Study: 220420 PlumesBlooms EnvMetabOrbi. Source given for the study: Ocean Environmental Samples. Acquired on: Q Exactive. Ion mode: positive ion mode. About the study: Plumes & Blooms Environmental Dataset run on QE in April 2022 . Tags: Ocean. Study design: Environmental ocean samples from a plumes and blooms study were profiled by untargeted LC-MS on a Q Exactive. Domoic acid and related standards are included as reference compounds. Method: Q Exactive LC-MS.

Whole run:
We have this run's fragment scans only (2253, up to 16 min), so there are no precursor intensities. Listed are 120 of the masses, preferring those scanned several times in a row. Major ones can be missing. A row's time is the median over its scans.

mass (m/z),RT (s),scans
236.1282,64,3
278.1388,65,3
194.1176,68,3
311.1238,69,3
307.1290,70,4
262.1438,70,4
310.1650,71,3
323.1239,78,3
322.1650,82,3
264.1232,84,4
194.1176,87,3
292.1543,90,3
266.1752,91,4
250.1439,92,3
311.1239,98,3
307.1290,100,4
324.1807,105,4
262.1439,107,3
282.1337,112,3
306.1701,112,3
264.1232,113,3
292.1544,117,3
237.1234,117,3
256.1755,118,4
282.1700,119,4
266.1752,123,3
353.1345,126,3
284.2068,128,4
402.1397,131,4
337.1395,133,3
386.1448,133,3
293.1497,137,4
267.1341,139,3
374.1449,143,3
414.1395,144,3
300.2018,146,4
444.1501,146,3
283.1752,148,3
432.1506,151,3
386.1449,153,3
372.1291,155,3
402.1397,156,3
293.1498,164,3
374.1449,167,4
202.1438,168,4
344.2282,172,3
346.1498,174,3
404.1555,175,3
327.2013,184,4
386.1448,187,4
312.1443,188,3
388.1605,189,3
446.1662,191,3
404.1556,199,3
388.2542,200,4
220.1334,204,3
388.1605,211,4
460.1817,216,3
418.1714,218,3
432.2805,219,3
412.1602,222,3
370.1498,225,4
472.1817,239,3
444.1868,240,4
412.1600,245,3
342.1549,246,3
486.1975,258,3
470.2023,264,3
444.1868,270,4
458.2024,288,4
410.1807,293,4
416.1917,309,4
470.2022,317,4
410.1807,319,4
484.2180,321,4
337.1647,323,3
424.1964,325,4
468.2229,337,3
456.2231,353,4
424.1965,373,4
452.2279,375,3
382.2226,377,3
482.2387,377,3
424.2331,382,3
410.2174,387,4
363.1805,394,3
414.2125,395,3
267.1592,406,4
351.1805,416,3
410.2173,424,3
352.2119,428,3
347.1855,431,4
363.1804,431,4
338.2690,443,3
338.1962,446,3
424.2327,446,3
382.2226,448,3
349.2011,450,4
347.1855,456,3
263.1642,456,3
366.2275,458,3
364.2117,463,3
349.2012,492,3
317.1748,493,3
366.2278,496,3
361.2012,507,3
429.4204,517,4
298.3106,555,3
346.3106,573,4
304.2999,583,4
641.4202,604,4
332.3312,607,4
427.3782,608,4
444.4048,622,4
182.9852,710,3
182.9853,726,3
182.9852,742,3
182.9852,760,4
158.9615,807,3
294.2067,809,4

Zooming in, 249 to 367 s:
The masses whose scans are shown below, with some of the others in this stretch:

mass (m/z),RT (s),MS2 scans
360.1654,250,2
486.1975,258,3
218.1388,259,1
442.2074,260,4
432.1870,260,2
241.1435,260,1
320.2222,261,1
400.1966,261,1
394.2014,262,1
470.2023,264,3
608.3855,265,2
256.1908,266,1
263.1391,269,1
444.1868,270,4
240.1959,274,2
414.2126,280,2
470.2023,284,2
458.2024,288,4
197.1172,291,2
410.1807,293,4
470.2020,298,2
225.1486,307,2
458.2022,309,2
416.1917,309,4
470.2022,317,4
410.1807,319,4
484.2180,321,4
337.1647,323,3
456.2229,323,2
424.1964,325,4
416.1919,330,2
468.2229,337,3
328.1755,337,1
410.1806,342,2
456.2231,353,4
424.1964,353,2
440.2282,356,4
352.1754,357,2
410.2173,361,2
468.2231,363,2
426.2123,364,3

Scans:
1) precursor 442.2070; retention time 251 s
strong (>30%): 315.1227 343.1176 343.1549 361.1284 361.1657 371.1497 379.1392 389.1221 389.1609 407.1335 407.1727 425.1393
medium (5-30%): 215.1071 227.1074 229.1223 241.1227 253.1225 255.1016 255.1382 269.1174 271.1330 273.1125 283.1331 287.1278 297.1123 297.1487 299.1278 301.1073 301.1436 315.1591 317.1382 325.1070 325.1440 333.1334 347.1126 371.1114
Ion C21H32NO9+, likely [M+NH4]+ of C21H28O9; structure open. (p = 0.91).
Peak formulas, by exact mass: 389.1609 C21H25O7+ loss of 2 H2O + NH3 | 379.1392 C19H23O8+ | 371.1497 C21H23O6+ | 361.1657 C20H25O6+ | 361.1284 C19H21O7+ | 347.1126 C18H19O7+ | 343.1549 C20H23O5+ | 343.1176 C19H19O6+ | 333.1334 C18H21O6+ | 325.1440 C20H21O4+ | 325.1070 C19H17O5+ | 317.1382 C18H21O5+ | 315.1591 C19H23O4+ | 315.1227 C18H19O5+ | 301.1436 C18H21O4+ | 299.1278 C18H19O4+ | 297.1487 C19H21O3+ | 297.1123 C18H17O4+ | 283.1331 C18H19O3+ | 241.1227 C16H17O2+ | 229.1223 C15H17O2+ | 227.1074 C15H15O2+ | 215.1071 C14H15O2+

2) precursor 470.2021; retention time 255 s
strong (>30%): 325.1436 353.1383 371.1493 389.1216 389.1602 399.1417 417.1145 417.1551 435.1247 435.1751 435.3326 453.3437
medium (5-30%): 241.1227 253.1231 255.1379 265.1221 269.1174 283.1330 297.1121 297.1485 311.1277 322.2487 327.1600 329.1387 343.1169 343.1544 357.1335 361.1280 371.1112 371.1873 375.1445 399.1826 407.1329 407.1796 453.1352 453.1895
Ion formula C22H32NO10+; adduct and structure open.

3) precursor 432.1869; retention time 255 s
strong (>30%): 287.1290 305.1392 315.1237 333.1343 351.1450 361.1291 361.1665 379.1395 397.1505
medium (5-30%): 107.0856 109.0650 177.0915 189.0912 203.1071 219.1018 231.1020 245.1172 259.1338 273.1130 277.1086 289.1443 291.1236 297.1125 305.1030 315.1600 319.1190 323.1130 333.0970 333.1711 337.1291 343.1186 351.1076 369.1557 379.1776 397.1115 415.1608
Ion C19H30NO10+, likely [M+NH4]+ of C19H26O10; structure open. (p = 0.98).
Peak formulas, by exact mass: 415.1608 C19H27O10+ loss of NH3 | 397.1505 C19H25O9+ loss of H2O + NH3 | 379.1395 C19H23O8+ loss of 2 H2O + NH3 | 369.1557 C18H25O8+ loss of CH5NO2 | 361.1291 C19H21O7+ | 351.1450 C18H23O7+ | 351.1076 C17H19O8+ | 343.1186 C19H19O6+ | 337.1291 C17H21O7+ | 333.1343 C18H21O6+ | 333.0970 C17H17O7+ | 323.1130 C16H19O7+ | 315.1237 C18H19O5+ | 305.1392 C17H21O5+ | 305.1030 C16H17O6+ | 297.1125 C18H17O4+ | 291.1236 C16H19O5+ | 289.1443 C17H21O4+ | 287.1290 C17H19O4+ | 273.1130 C16H17O4+ | 259.1338 C16H19O3+ | 231.1020 C14H15O3+ | 219.1018 C13H15O3+ | 203.1071 C13H15O2+ | 189.0912 C12H13O2+ | 177.0915 C11H13O2+ | 109.0650 C7H9O+ | 107.0856 C8H11+

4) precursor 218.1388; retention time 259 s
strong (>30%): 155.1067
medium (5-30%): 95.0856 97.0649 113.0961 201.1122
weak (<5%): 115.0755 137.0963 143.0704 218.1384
Ion formula C10H20NO4+; adduct and structure open. (p = 1.00).
Peak formulas, by exact mass: 218.1384 C10H20NO4+ (precursor) | 201.1122 C10H17O4+ loss of NH3 | 155.1067 C9H15O2+ loss of CH5NO2 | 115.0755 C6H11O2+ | 113.0961 C7H13O+ | 97.0649 C6H9O+ | 95.0856 C7H11+

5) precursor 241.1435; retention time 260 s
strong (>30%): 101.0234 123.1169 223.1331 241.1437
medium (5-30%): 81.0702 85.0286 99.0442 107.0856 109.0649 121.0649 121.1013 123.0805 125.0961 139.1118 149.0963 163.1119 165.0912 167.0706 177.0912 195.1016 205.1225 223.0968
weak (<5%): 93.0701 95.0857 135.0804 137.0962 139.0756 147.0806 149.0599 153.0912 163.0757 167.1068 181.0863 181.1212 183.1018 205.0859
Ion C13H21O4+, likely [M+H]+ of C13H20O4; structure open. (p = 0.95).
Peak formulas, by exact mass: 241.1437 C13H21O4+ (precursor) | 223.1331 C13H19O3+ loss of H2O | 205.1225 C13H17O2+ loss of 2 H2O | 195.1016 C11H15O3+ loss of C2H6O | 183.1018 C10H15O3+ loss of C3H6O | 181.0863 C10H13O3+ loss of C3H8O | 177.0912 C11H13O2+ | 167.1068 C10H15O2+ loss of C3H6O2 | 167.0706 C9H11O3+ loss of C4H10O | 165.0912 C10H13O2+ loss of C3H8O2 | 163.1119 C11H15O+ loss of C2H6O3 | 163.0757 C10H11O2+ | 149.0963 C10H13O+ loss of C3H8O3 | 147.0806 C10H11O+ | 139.1118 C9H15O+ | 139.0756 C8H11O2+ | 135.0804 C9H11O+ | 125.0961 C8H13O+ | 123.1169 C9H15+ | 123.0805 C8H11O+ | 121.1013 C9H13+ | 121.0649 C8H9O+ | 109.0649 C7H9O+ | 107.0856 C8H11+ | 101.0234 C4H5O3+ | 99.0442 C5H7O2+ | 95.0857 C7H11+ | 93.0701 C7H9+ | 85.0286 C4H5O2+ | 81.0702 C6H9+

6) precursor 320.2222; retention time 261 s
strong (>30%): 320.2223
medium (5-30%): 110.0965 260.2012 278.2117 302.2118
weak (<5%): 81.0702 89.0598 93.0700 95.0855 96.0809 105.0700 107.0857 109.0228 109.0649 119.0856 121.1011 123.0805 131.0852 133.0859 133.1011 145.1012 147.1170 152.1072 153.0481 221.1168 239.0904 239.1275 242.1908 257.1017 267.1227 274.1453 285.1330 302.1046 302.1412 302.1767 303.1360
Ion formula C19H30NO3+; adduct and structure open. (p = 1.00).
Peak formulas, by exact mass: 320.2223 C19H30NO3+ (precursor) | 302.2118 C19H28NO2+ loss of H2O | 278.2117 C17H28NO2+ loss of C2H2O | 260.2012 C17H26NO+ loss of C2H4O2 | 242.1908 C17H24N+ loss of C2H6O3 | 221.1168 C13H17O3+ loss of C6H13N | 152.1072 C9H14NO+ | 147.1170 C11H15+ | 145.1012 C11H13+ | 133.1011 C10H13+ | 131.0852 C10H11+ | 123.0805 C8H11O+ | 121.1011 C9H13+ | 119.0856 C9H11+ | 110.0965 C7H12N+ | 109.0649 C7H9O+ | 107.0857 C8H11+ | 105.0700 C8H9+ | 96.0809 C6H10N+ | 95.0855 C7H11+ | 93.0700 C7H9+ | 81.0702 C6H9+

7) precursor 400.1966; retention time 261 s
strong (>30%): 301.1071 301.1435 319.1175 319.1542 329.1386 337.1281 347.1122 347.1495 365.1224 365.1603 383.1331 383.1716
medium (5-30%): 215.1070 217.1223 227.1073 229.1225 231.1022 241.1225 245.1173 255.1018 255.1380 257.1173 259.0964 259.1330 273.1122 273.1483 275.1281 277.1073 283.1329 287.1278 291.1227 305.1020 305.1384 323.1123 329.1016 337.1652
Ion C19H30NO8+, likely [M+NH4]+ of C19H26O8; structure open. (p = 0.97).
Peak formulas, by exact mass: 365.1603 C19H25O7+ loss of H2O + NH3 | 347.1495 C19H23O6+ loss of 2 H2O + NH3 | 337.1652 C18H25O6+ loss of CH5NO2 | 337.1281 C17H21O7+ | 329.1386 C19H21O5+ | 323.1123 C16H19O7+ | 319.1542 C18H23O5+ | 319.1175 C17H19O6+ | 305.1384 C17H21O5+ | 305.1020 C16H17O6+ | 301.1435 C18H21O4+ | 301.1071 C17H17O5+ | 291.1227 C16H19O5+ | 287.1278 C17H19O4+ | 283.1329 C18H19O3+ | 275.1281 C16H19O4+ | 273.1483 C17H21O3+ | 273.1122 C16H17O4+ | 259.1330 C16H19O3+ | 257.1173 C16H17O3+ | 255.1380 C17H19O2+ | 255.1018 C16H15O3+ | 241.1225 C16H17O2+ | 217.1223 C14H17O2+ | 215.1070 C14H15O2+

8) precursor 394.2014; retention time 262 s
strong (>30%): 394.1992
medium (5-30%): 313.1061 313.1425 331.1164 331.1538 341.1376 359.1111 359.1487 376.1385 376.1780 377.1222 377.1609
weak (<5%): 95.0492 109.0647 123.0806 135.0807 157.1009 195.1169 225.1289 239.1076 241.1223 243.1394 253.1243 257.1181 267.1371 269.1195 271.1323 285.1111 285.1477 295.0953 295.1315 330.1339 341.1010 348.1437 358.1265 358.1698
Ion formula probably C24H28NO4+.

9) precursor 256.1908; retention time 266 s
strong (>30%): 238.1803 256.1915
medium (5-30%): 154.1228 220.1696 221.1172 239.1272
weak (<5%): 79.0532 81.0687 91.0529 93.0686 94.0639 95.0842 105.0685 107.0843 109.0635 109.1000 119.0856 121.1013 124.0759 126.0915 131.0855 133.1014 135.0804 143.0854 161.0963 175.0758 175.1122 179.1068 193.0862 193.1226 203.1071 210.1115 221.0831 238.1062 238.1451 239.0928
Ion formula probably C14H26NO3+. (p = 0.67).
Peak formulas, by exact mass: 256.1915 C14H26NO3+ (precursor) | 238.1803 C14H24NO2+ loss of H2O | 220.1696 C14H22NO+ loss of 2 H2O | 193.1226 C12H17O2+ | 179.1068 C11H15O2+ | 175.1122 C12H15O+ | 161.0963 C11H13O+ | 154.1228 C9H16NO+ | 133.1014 C10H13+ | 124.0759 C7H10NO+ | 121.1013 C9H13+ | 119.0856 C9H11+

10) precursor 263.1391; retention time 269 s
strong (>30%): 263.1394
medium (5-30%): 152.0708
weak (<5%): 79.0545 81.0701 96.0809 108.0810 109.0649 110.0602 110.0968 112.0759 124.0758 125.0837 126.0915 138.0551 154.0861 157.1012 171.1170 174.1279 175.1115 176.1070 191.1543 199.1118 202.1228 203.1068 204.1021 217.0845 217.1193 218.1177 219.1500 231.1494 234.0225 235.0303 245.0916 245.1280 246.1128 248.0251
Ion formula probably C14H19N2O3+. This spectrum alone may not be enough to confirm it. (p = 0.66).
Peak formulas, by exact mass: 263.1394 C14H19N2O3+ (precursor) | 246.1128 C14H16NO3+ loss of NH3 | 245.1280 C14H17N2O2+ loss of H2O | 219.1500 C13H19N2O+ loss of CO2 | 218.1177 C13H16NO2+ loss of CH3NO | 204.1021 C12H14NO2+ loss of C2H5NO | 203.1068 C13H15O2+ loss of CH4N2O | 202.1228 C13H16NO+ loss of CH3NO2 | 191.1543 C12H19N2+ loss of C2O3 | 176.1070 C11H14NO+ loss of C3H5NO2 | 175.1115 C12H15O+ loss of C2H4N2O2 | 174.1279 C12H16N+ loss of C2H3NO3 | 171.1170 C13H15+ loss of CH4N2O3 | 157.1012 C12H13+ | 154.0861 C8H12NO2+ | 152.0708 C8H10NO2+ | 138.0551 C7H8NO2+ | 126.0915 C7H12NO+ | 124.0758 C7H10NO+ | 112.0759 C6H10NO+ | 110.0968 C7H12N+ | 110.0602 C6H8NO+ | 109.0649 C7H9O+ | 108.0810 C7H10N+ | 96.0809 C6H10N+ | 81.0701 C6H9+ | 79.0545 C6H7+

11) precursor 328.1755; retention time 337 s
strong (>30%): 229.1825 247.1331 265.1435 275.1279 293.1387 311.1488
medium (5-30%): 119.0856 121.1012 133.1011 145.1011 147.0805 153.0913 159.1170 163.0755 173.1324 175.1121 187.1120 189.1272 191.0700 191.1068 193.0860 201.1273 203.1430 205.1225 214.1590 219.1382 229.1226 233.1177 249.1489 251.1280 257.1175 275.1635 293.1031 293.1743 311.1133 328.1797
Ion C16H26NO6+, likely [M+NH4]+ of C16H22O6; structure open. (p = 1.00).
Peak formulas, by exact mass: 311.1488 C16H23O6+ loss of NH3 | 293.1387 C16H21O5+ loss of H2O + NH3 | 275.1279 C16H19O4+ loss of 2 H2O + NH3 | 265.1435 C15H21O4+ loss of CH5NO2 | 257.1175 C16H17O3+ | 251.1280 C14H19O4+ loss of C2H7NO2 | 249.1489 C15H21O3+ loss of CH5NO3 | 247.1331 C15H19O3+ | 233.1177 C14H17O3+ | 229.1226 C15H17O2+ | 219.1382 C14H19O2+ | 214.1590 C15H20N+ | 205.1225 C13H17O2+ | 203.1430 C14H19O+ | 201.1273 C14H17O+ | 193.0860 C11H13O3+ | 191.1068 C12H15O2+ | 189.1272 C13H17O+ | 187.1120 C13H15O+ | 175.1121 C12H15O+ | 173.1324 C13H17+ | 163.0755 C10H11O2+ | 159.1170 C12H15+ | 153.0913 C9H13O2+ | 147.0805 C10H11O+ | 145.1011 C11H13+ | 133.1011 C10H13+ | 121.1012 C9H13+ | 119.0856 C9H11+

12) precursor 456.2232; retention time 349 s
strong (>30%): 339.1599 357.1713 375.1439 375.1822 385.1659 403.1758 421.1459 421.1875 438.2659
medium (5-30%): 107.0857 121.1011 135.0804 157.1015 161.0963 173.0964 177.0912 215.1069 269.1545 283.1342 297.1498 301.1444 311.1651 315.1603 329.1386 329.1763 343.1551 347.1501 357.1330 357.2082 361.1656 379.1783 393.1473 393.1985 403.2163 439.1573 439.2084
Ion formula C22H34NO9+; adduct and structure open. (p = 0.98).
Peak formulas, by exact mass: 403.1758 C22H27O7+ loss of 2 H2O + NH3 | 385.1659 C22H25O6+ | 375.1439 C20H23O7+ | 361.1656 C20H25O6+ | 357.1330 C20H21O6+ | 347.1501 C19H23O6+ | 343.1551 C20H23O5+ | 339.1599 C21H23O4+ | 329.1386 C19H21O5+ | 311.1651 C20H23O3+ | 215.1069 C14H15O2+ | 177.0912 C11H13O2+ | 173.0964 C12H13O+ | 161.0963 C11H13O+ | 157.1015 C12H13+ | 135.0804 C9H11O+ | 121.1011 C9H13+ | 107.0857 C8H11+

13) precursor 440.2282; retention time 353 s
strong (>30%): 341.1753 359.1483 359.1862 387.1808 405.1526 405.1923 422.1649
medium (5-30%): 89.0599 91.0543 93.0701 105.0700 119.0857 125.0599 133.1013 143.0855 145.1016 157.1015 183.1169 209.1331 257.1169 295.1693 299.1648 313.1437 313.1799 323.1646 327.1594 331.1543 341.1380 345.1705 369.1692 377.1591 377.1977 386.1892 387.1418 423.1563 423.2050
Ion C22H34NO8+, likely [M+NH4]+ of C22H30O8; structure open. (p = 0.99).
Peak formulas, by exact mass: 405.1923 C22H29O7+ loss of H2O + NH3 | 387.1808 C22H27O6+ loss of 2 H2O + NH3 | 377.1591 C20H25O7+ | 369.1692 C22H25O5+ | 359.1862 C21H27O5+ | 359.1483 C20H23O6+ | 345.1705 C20H25O5+ | 341.1753 C21H25O4+ | 341.1380 C20H21O5+ | 331.1543 C19H23O5+ | 327.1594 C20H23O4+ | 323.1646 C21H23O3+ | 313.1799 C20H25O3+ | 313.1437 C19H21O4+ | 299.1648 C19H23O3+ | 295.1693 C20H23O2+ | 209.1331 C16H17+ | 183.1169 C14H15+ | 157.1015 C12H13+ | 145.1016 C11H13+ | 143.0855 C11H11+ | 133.1013 C10H13+ | 125.0599 C7H9O2+ | 119.0857 C9H11+ | 105.0700 C8H9+ | 93.0701 C7H9+ | 91.0543 C7H7+ | 89.0599 C4H9O2+

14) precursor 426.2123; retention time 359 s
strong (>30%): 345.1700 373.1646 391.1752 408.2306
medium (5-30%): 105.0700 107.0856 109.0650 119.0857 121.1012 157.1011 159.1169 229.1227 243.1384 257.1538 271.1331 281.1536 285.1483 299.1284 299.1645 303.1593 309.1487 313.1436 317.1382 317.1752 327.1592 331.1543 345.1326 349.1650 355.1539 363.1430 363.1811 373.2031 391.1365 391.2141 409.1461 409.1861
Ion C21H32NO8+, likely [M+NH4]+ of C21H28O8; structure open. (p = 0.96).
Peak formulas, by exact mass: 409.1861 C21H29O8+ loss of NH3 | 391.1752 C21H27O7+ loss of H2O + NH3 | 373.1646 C21H25O6+ loss of 2 H2O + NH3 | 363.1811 C20H27O6+ loss of CH5NO2 | 363.1430 C19H23O7+ | 355.1539 C21H23O5+ | 349.1650 C19H25O6+ loss of C2H7NO2 | 345.1700 C20H25O5+ | 345.1326 C19H21O6+ | 331.1543 C19H23O5+ | 327.1592 C20H23O4+ | 317.1752 C19H25O4+ | 317.1382 C18H21O5+ | 313.1436 C19H21O4+ | 309.1487 C20H21O3+ | 303.1593 C18H23O4+ | 299.1645 C19H23O3+ | 299.1284 C18H19O4+ | 285.1483 C18H21O3+ | 281.1536 C19H21O2+ | 257.1538 C17H21O2+ | 243.1384 C16H19O2+ | 229.1227 C15H17O2+ | 159.1169 C12H15+ | 157.1011 C12H13+ | 121.1012 C9H13+ | 119.0857 C9H11+ | 109.0650 C7H9O+ | 107.0856 C8H11+ | 105.0700 C8H9+

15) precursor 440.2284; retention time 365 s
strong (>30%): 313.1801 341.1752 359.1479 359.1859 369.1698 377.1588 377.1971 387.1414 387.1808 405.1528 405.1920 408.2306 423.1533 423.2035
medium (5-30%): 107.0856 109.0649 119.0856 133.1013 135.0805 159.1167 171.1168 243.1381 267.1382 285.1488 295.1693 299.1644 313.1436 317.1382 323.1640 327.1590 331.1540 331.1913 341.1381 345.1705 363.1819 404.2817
Ion C22H34NO8+, likely [M+NH4]+ of C22H30O8; structure open. (p = 0.95).
Peak formulas, by exact mass: 405.1920 C22H29O7+ loss of H2O + NH3 | 387.1808 C22H27O6+ loss of 2 H2O + NH3 | 377.1971 C21H29O6+ loss of CH5NO2 | 377.1588 C20H25O7+ | 369.1698 C22H25O5+ | 359.1859 C21H27O5+ | 345.1705 C20H25O5+ | 341.1752 C21H25O4+ | 341.1381 C20H21O5+ | 331.1913 C20H27O4+ | 331.1540 C19H23O5+ | 327.1590 C20H23O4+ | 323.1640 C21H23O3+ | 313.1801 C20H25O3+ | 313.1436 C19H21O4+ | 299.1644 C19H23O3+ | 295.1693 C20H23O2+ | 243.1381 C16H19O2+ | 171.1168 C13H15+ | 159.1167 C12H15+ | 135.0805 C9H11O+ | 133.1013 C10H13+ | 119.0856 C9H11+ | 109.0649 C7H9O+ | 107.0856 C8H11+

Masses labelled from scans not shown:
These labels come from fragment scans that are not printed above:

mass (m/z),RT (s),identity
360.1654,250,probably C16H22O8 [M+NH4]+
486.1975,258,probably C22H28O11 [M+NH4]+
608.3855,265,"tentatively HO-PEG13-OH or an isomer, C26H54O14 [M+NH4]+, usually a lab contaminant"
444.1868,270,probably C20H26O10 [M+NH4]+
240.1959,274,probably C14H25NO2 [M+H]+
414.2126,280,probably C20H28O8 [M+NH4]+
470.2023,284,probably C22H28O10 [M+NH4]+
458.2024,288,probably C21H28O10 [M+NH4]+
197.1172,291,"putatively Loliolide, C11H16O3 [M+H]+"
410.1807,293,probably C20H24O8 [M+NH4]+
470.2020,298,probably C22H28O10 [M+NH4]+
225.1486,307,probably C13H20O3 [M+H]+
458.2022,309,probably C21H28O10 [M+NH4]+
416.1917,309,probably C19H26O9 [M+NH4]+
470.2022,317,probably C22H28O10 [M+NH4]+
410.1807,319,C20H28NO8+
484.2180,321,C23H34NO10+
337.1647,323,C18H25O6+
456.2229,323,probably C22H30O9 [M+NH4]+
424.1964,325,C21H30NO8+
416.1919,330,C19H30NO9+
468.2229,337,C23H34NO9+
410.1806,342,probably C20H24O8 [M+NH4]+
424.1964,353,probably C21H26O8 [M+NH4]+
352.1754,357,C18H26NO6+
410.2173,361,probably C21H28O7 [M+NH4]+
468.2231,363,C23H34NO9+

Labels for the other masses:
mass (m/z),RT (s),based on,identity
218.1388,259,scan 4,C10H20NO4+
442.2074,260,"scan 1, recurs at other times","probably C21H28O9 [M+NH4]+ (perhaps background, or a peak's tail)"
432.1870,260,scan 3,probably C19H26O10 [M+NH4]+
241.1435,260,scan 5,probably C13H20O4 [M+H]+
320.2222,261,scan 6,C19H30NO3+
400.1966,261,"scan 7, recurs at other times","probably C19H26O8 [M+NH4]+ (perhaps background, or a peak's tail)"
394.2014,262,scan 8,tentatively C24H28NO4+
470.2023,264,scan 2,probably C22H32NO10+
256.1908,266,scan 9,tentatively C14H26NO3+
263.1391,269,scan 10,tentatively C14H19N2O3+
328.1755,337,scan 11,probably C16H22O6 [M+NH4]+
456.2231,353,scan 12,C22H34NO9+
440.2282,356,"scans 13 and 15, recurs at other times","probably C22H30O8 [M+NH4]+ (perhaps background, or a peak's tail)"
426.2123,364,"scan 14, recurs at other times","probably C21H28O8 [M+NH4]+ (perhaps background, or a peak's tail)"